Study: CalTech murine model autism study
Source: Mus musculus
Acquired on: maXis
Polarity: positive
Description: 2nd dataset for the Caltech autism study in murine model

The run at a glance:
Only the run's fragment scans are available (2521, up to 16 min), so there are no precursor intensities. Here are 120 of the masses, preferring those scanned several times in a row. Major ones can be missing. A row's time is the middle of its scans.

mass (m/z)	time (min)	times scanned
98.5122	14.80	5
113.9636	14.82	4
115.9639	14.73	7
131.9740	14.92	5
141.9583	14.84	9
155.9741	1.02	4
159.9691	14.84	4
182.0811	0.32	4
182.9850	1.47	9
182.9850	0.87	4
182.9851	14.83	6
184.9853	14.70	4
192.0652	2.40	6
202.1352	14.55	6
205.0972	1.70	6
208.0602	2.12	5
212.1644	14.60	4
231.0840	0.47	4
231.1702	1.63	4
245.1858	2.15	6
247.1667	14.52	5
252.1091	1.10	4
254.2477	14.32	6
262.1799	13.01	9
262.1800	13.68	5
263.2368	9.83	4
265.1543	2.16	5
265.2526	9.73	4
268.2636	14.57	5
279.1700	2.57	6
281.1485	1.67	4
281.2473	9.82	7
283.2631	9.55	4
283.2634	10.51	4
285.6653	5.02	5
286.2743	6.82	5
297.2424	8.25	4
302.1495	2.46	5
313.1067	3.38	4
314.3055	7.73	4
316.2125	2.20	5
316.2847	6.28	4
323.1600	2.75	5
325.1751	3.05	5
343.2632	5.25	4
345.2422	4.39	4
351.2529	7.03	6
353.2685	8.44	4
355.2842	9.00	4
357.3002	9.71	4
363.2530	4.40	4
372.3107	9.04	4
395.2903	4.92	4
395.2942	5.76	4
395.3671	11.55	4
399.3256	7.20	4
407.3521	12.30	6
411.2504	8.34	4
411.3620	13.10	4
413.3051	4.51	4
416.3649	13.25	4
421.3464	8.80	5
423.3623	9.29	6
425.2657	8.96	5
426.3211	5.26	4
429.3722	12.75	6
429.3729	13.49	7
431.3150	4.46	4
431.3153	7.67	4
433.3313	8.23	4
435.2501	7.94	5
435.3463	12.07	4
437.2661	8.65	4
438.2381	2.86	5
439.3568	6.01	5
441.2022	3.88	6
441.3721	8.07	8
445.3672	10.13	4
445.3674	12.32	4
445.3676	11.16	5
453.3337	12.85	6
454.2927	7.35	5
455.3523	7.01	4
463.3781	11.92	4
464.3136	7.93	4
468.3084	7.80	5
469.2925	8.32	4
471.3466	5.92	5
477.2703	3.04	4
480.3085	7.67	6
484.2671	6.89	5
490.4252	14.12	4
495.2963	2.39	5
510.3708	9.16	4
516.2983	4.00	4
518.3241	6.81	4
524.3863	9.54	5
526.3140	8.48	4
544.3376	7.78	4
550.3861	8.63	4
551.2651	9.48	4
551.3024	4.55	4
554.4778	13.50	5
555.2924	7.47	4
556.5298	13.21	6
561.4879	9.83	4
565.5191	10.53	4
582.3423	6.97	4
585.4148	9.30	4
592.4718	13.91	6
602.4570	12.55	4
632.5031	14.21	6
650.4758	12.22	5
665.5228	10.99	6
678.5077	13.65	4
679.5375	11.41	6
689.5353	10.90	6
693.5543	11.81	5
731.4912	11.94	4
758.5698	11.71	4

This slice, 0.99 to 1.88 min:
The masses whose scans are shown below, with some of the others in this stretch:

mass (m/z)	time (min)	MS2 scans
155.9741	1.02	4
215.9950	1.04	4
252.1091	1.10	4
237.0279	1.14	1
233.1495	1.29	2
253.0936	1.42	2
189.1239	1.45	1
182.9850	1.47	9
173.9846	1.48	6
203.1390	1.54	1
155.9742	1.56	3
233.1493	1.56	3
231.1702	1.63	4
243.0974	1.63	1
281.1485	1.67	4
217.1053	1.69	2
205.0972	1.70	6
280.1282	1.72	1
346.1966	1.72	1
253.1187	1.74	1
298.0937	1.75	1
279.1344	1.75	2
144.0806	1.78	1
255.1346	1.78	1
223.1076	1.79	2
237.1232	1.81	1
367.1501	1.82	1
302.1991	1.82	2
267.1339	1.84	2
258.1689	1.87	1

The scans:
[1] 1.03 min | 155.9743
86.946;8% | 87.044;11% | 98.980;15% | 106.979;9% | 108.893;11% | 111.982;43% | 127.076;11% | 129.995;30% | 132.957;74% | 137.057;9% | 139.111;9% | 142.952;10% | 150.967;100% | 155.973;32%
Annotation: Reads as inorganic or metal-containing ion.

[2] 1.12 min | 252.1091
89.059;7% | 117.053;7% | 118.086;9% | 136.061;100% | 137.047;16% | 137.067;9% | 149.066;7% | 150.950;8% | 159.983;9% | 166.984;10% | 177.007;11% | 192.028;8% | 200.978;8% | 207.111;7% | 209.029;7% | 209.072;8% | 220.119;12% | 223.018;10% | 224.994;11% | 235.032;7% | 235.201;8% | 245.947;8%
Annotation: Ion C10H14N5O3+, likely [M+H]+ of C10H13N5O3; structure open.
Annotated peaks: 137.047: C7H7NO2+•; 136.061: C5H6N5+ (C5H8O3 lost); 89.059: C4H9O2+ (C6H5N5O lost)
Structure candidates for C10H13N5O3 [M+H]+, most likely first: cordycepin, Nc1ncnc2c1ncn2C1OC(CO)CC1O 11%; 5'-deoxyadenosine, CC1OC(n2cnc3c(N)ncnc32)C(O)C1O 4%; Deoxyadenosine, Nc1ncnc2c1ncn2C1CC(O)C(CO)O1 3%; something else 82%

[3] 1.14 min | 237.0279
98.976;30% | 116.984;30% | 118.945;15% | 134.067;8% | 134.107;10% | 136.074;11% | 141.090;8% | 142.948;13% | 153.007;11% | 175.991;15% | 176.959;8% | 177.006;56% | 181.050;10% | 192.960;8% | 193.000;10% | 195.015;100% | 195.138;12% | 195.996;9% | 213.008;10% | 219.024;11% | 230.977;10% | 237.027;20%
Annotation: Reads as metal adduct ion. A better scan would help confirm this.

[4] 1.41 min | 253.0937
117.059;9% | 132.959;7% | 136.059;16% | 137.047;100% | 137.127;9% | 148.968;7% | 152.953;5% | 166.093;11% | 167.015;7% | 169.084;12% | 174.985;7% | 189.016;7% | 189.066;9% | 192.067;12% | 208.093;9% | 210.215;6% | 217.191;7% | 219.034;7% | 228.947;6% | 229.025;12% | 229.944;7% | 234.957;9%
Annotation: [M+H]+ of C10H12N4O4; a weak lead is Deoxyinosine, O=c1[nH]cnc2c1ncn2C1CC(O)C(CO)O1 or something close to it. A better scan would help confirm this.
Annotated peaks: 169.084: C7H11N3O2+•; 137.047: C7H7NO2+•
Structure candidates for C10H12N4O4 [M+H]+, most likely first: Deoxyinosine, O=c1[nH]cnc2c1ncn2C1CC(O)C(CO)O1 31%; O=c1[nH]cnc2c1ncn2C1OC(CO)CC1O 6%; something else 63%

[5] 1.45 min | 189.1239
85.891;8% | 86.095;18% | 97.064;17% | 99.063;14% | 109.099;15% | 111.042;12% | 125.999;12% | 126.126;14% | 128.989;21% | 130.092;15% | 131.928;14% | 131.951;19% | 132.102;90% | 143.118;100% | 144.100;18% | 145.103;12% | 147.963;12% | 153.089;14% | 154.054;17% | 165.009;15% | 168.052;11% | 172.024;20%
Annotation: Formula candidates: C8H17N2O3+ 0.13. Neutral losses: CH2O2 to 143.118. Small ions: 143.118 C7H15N2O+, 132.102 C6H14NO2+.

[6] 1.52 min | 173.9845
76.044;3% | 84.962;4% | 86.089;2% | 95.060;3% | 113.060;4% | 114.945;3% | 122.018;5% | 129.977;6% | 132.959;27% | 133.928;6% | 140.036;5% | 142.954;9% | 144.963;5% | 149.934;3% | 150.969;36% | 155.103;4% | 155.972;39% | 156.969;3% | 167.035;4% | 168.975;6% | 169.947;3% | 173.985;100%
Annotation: Reads as inorganic or metal-containing ion.

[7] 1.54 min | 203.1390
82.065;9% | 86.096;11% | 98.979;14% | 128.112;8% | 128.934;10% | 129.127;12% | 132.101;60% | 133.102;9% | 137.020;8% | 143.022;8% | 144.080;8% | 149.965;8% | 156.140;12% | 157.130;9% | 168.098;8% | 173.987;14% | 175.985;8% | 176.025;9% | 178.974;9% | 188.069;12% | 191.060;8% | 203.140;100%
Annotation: Ion C9H19N2O3+, likely [M+H]+ of C9H18N2O3; structure open.

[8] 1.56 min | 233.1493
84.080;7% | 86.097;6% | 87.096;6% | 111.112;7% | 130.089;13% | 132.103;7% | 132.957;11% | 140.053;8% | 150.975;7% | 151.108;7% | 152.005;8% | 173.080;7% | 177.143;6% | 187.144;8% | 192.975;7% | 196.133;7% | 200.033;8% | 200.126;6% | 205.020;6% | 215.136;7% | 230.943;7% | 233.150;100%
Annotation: Best ion formula, uncertain: C10H21N2O4+.

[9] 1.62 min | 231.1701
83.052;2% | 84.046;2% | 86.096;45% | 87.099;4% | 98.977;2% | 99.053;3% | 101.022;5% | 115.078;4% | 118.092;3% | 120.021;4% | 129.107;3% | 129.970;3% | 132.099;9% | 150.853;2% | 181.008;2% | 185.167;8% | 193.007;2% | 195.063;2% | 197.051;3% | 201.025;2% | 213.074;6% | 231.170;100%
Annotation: Ion C11H23N2O3+, likely [M+H]+ of C11H22N2O3; structure open. Class: Carboxylic acids and derivatives.
Annotated peaks: 231.170: C11H23N2O3+ (precursor); 101.022: C4H5O3+ (C7H18N2 lost); 86.096: C5H12N+ (C6H11NO3 lost)

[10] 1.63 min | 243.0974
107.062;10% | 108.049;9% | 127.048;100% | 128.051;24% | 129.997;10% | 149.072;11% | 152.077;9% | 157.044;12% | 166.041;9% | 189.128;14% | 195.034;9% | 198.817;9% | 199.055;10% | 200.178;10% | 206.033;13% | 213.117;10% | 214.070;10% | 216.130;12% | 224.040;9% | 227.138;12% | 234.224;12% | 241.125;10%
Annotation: Not annotated.

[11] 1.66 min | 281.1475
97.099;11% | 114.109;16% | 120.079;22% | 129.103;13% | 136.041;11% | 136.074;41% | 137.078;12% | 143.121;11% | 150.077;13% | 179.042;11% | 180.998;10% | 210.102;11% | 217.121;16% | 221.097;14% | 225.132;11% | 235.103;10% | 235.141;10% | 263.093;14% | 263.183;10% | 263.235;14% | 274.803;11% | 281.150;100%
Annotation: Neutral losses: CH2O2 to 235.141. Small ions: 129.103 C6H13N2O+.

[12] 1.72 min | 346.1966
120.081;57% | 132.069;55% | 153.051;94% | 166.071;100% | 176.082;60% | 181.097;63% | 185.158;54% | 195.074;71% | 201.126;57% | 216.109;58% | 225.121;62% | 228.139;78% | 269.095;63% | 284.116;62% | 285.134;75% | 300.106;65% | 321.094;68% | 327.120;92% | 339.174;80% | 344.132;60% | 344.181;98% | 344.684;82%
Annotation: Composition C15H28N3O6+; not identified further. A better scan would help confirm this.

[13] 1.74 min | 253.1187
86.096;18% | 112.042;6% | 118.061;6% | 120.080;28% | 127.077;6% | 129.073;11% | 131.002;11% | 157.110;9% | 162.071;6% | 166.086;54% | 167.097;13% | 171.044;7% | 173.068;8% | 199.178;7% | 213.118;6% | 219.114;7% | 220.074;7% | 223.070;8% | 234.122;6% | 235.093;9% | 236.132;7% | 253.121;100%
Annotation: Formula candidates: C12H17N2O4+ 0.18. Small ions: 120.080 C8H10N+, 86.096 C5H12N+.

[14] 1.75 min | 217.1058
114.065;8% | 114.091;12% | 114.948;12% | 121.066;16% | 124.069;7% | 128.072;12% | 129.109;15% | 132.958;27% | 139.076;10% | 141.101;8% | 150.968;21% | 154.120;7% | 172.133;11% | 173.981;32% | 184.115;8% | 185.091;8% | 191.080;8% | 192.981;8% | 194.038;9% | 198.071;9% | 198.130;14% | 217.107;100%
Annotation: No annotation.

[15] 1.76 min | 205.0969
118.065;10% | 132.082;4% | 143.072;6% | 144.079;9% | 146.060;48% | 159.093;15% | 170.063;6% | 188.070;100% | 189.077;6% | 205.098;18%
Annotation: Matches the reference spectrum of Tryptophan. Formula C11H12N2O2, ion [M+H]+, structure NC(Cc1c[nH]c2ccccc12)C(=O)O. The spectrum does not separate it from O=C(O)CNCc1c[nH]c2ccccc12.
Annotated peaks: 205.098: C11H13N2O2+ (precursor); 188.070: C11H10NO2+ (NH3 lost); 146.060: C9H8NO+ (C2H5NO lost); 118.065: C8H8N+ (C3H5NO2 lost)

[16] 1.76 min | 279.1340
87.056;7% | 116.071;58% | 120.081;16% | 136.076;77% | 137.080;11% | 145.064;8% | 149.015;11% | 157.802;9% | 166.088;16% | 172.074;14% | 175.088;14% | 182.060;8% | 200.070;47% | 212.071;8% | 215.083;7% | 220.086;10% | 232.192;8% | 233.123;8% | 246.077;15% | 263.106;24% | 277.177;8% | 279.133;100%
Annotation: Ion C14H19N2O4+, likely [M+H]+ of C14H18N2O4; structure open.
Annotated peaks: 279.133: C14H19N2O4+ (precursor); 212.071: C13H10NO2+; 200.070: C12H10NO2+; 182.060: C12H8NO+; 145.064: C10H9O+ (C4H10N2O3 lost); 136.076: C8H10NO+ (C6H9NO3 lost); 120.081: C8H10N+ (C6H9NO4 lost); 116.071: C5H10NO2+ (C9H9NO2 lost); 87.056: C3H7N2O+ (C11H12O3 lost)
Structure candidates for C14H18N2O4 [M+H]+, most likely first: tyrosyl-proline, NC(Cc1ccc(O)cc1)C(=O)N1CCCC1C(=O)O 19%; something else 81%

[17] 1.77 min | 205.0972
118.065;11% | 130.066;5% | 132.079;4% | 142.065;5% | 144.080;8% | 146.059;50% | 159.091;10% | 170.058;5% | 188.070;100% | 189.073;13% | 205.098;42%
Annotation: Neutral formula C11H12N2O2 ([M+H]+); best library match Tryptophan, SMILES NC(Cc1c[nH]c2ccccc12)C(=O)O. Alternative with the same formula: O=C(O)CNCc1c[nH]c2ccccc12.
Annotated peaks: 205.098: C11H13N2O2+ (precursor); 188.070: C11H10NO2+ (NH3 lost); 159.091: C10H11N2+ (CH2O2 lost); 146.059: C9H8NO+ (C2H5NO lost); 144.080: C10H10N+ (CH3NO2 lost); 142.065: C10H8N+ (CH5NO2 lost); 130.066: C9H8N+ (C2H5NO2 lost); 118.065: C8H8N+ (C3H5NO2 lost)

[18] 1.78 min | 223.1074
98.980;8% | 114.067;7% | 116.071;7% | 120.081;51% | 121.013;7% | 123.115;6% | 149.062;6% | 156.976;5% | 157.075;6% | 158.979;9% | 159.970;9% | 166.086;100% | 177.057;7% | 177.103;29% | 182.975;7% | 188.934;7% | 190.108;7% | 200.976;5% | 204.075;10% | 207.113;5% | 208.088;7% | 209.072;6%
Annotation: [M+H]+ of C11H14N2O3; a weak lead is Glycyl-phenylalanine, NCC(=O)NC(Cc1ccccc1)C(=O)O or something close to it.
Annotated peaks: 177.103: C10H13N2O+ (CH2O2 lost); 166.086: C9H12NO2+ (C2H3NO lost); 120.081: C8H10N+ (C3H5NO3 lost); 116.071: C5H10NO2+ (C6H5NO lost)

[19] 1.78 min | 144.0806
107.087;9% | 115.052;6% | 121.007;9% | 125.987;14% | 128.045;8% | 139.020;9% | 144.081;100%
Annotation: Best ion formula, uncertain: C10H10N+. May be an in-source fragment.

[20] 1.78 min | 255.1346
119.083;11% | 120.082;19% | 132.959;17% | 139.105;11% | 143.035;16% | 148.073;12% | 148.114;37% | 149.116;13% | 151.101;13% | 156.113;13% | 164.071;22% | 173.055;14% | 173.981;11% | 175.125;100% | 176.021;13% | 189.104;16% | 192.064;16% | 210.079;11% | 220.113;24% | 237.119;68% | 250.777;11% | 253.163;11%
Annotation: Composition C12H19N2O4+; not identified further. A better scan would help confirm this. Much of the strong signal is not assigned to this ion.

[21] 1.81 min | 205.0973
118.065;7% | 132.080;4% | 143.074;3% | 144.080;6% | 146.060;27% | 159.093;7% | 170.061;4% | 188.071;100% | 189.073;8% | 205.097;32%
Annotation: [M+H]+ of Tryptophan (C11H12N2O2); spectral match. NC(Cc1c[nH]c2ccccc12)C(=O)O Could also be O=C(O)CNCc1c[nH]c2ccccc12. Class: Indoles and derivatives.
Annotated peaks: 205.097: C11H13N2O2+ (precursor); 188.071: C11H10NO2+ (NH3 lost); 146.060: C9H8NO+ (C2H5NO lost); 144.080: C10H10N+ (CH3NO2 lost); 132.080: C9H10N+ (C2H3NO2 lost); 118.065: C8H8N+ (C3H5NO2 lost)

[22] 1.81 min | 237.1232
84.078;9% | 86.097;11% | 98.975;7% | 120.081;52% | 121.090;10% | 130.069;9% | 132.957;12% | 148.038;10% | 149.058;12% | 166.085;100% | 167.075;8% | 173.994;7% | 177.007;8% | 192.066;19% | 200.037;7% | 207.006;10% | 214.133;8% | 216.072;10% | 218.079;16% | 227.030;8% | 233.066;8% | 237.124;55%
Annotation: Composition C12H17N2O3+; not identified further.

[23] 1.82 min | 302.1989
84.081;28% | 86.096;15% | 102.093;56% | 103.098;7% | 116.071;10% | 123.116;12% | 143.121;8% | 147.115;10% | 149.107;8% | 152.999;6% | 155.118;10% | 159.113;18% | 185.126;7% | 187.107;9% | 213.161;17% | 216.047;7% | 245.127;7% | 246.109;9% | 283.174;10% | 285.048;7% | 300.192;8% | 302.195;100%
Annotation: Small ions: 155.118 C8H15N2O+, 149.107 C9H13N2+, 123.116 C9H15+, 86.096 C5H12N+, 84.081 C5H10N+.

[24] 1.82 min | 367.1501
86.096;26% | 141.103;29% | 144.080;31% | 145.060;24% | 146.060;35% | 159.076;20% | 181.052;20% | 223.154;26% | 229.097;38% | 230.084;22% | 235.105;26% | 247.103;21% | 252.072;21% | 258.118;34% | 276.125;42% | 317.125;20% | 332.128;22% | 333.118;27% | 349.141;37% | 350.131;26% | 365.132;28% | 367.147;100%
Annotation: Best ion formula, uncertain: C17H23N2O7+. This spectrum alone may not be enough to confirm it.

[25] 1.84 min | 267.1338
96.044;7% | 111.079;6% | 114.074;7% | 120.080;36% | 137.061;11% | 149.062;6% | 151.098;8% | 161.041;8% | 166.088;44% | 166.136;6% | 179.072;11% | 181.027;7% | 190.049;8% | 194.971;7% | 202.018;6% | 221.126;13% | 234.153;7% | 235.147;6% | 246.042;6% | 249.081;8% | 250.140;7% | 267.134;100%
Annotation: Best ion formula, uncertain: C13H19N2O4+.

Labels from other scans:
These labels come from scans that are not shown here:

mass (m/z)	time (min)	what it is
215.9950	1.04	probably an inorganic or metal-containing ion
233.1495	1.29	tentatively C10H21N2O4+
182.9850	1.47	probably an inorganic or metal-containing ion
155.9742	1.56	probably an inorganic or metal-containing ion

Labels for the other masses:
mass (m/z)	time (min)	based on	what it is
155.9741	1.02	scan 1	probably an inorganic or metal-containing ion
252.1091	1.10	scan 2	probably C10H13N5O3 [M+H]+
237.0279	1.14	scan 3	probably a metal adduct ion
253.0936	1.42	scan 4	tentatively Deoxyinosine or an isomer, C10H12N4O4 [M+H]+
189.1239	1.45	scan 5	no label
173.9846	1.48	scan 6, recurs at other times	probably an inorganic or metal-containing ion (perhaps background, or a peak's tail)
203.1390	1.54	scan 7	probably C9H18N2O3 [M+H]+
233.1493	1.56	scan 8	tentatively C10H21N2O4+
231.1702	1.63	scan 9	probably C11H22N2O3 [M+H]+
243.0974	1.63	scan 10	no label
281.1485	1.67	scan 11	no label
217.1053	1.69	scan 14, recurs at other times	no label (perhaps background, or a peak's tail)
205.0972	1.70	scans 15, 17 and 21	putatively Tryptophan or an isomer, C11H12N2O2 [M+H]+
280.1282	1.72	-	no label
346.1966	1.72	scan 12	probably C15H28N3O6+
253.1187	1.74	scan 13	no label
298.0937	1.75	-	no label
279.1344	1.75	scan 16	probably C14H18N2O4 [M+H]+
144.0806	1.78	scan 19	tentatively C10H10N+
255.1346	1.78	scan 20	probably C12H19N2O4+ (the spectrum may be mixed)
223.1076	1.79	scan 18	tentatively Glycyl-phenylalanine or an isomer, C11H14N2O3 [M+H]+
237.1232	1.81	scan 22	probably C12H17N2O3+
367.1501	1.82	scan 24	tentatively C17H23N2O7+
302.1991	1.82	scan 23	no label
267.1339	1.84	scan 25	tentatively C13H19N2O4+
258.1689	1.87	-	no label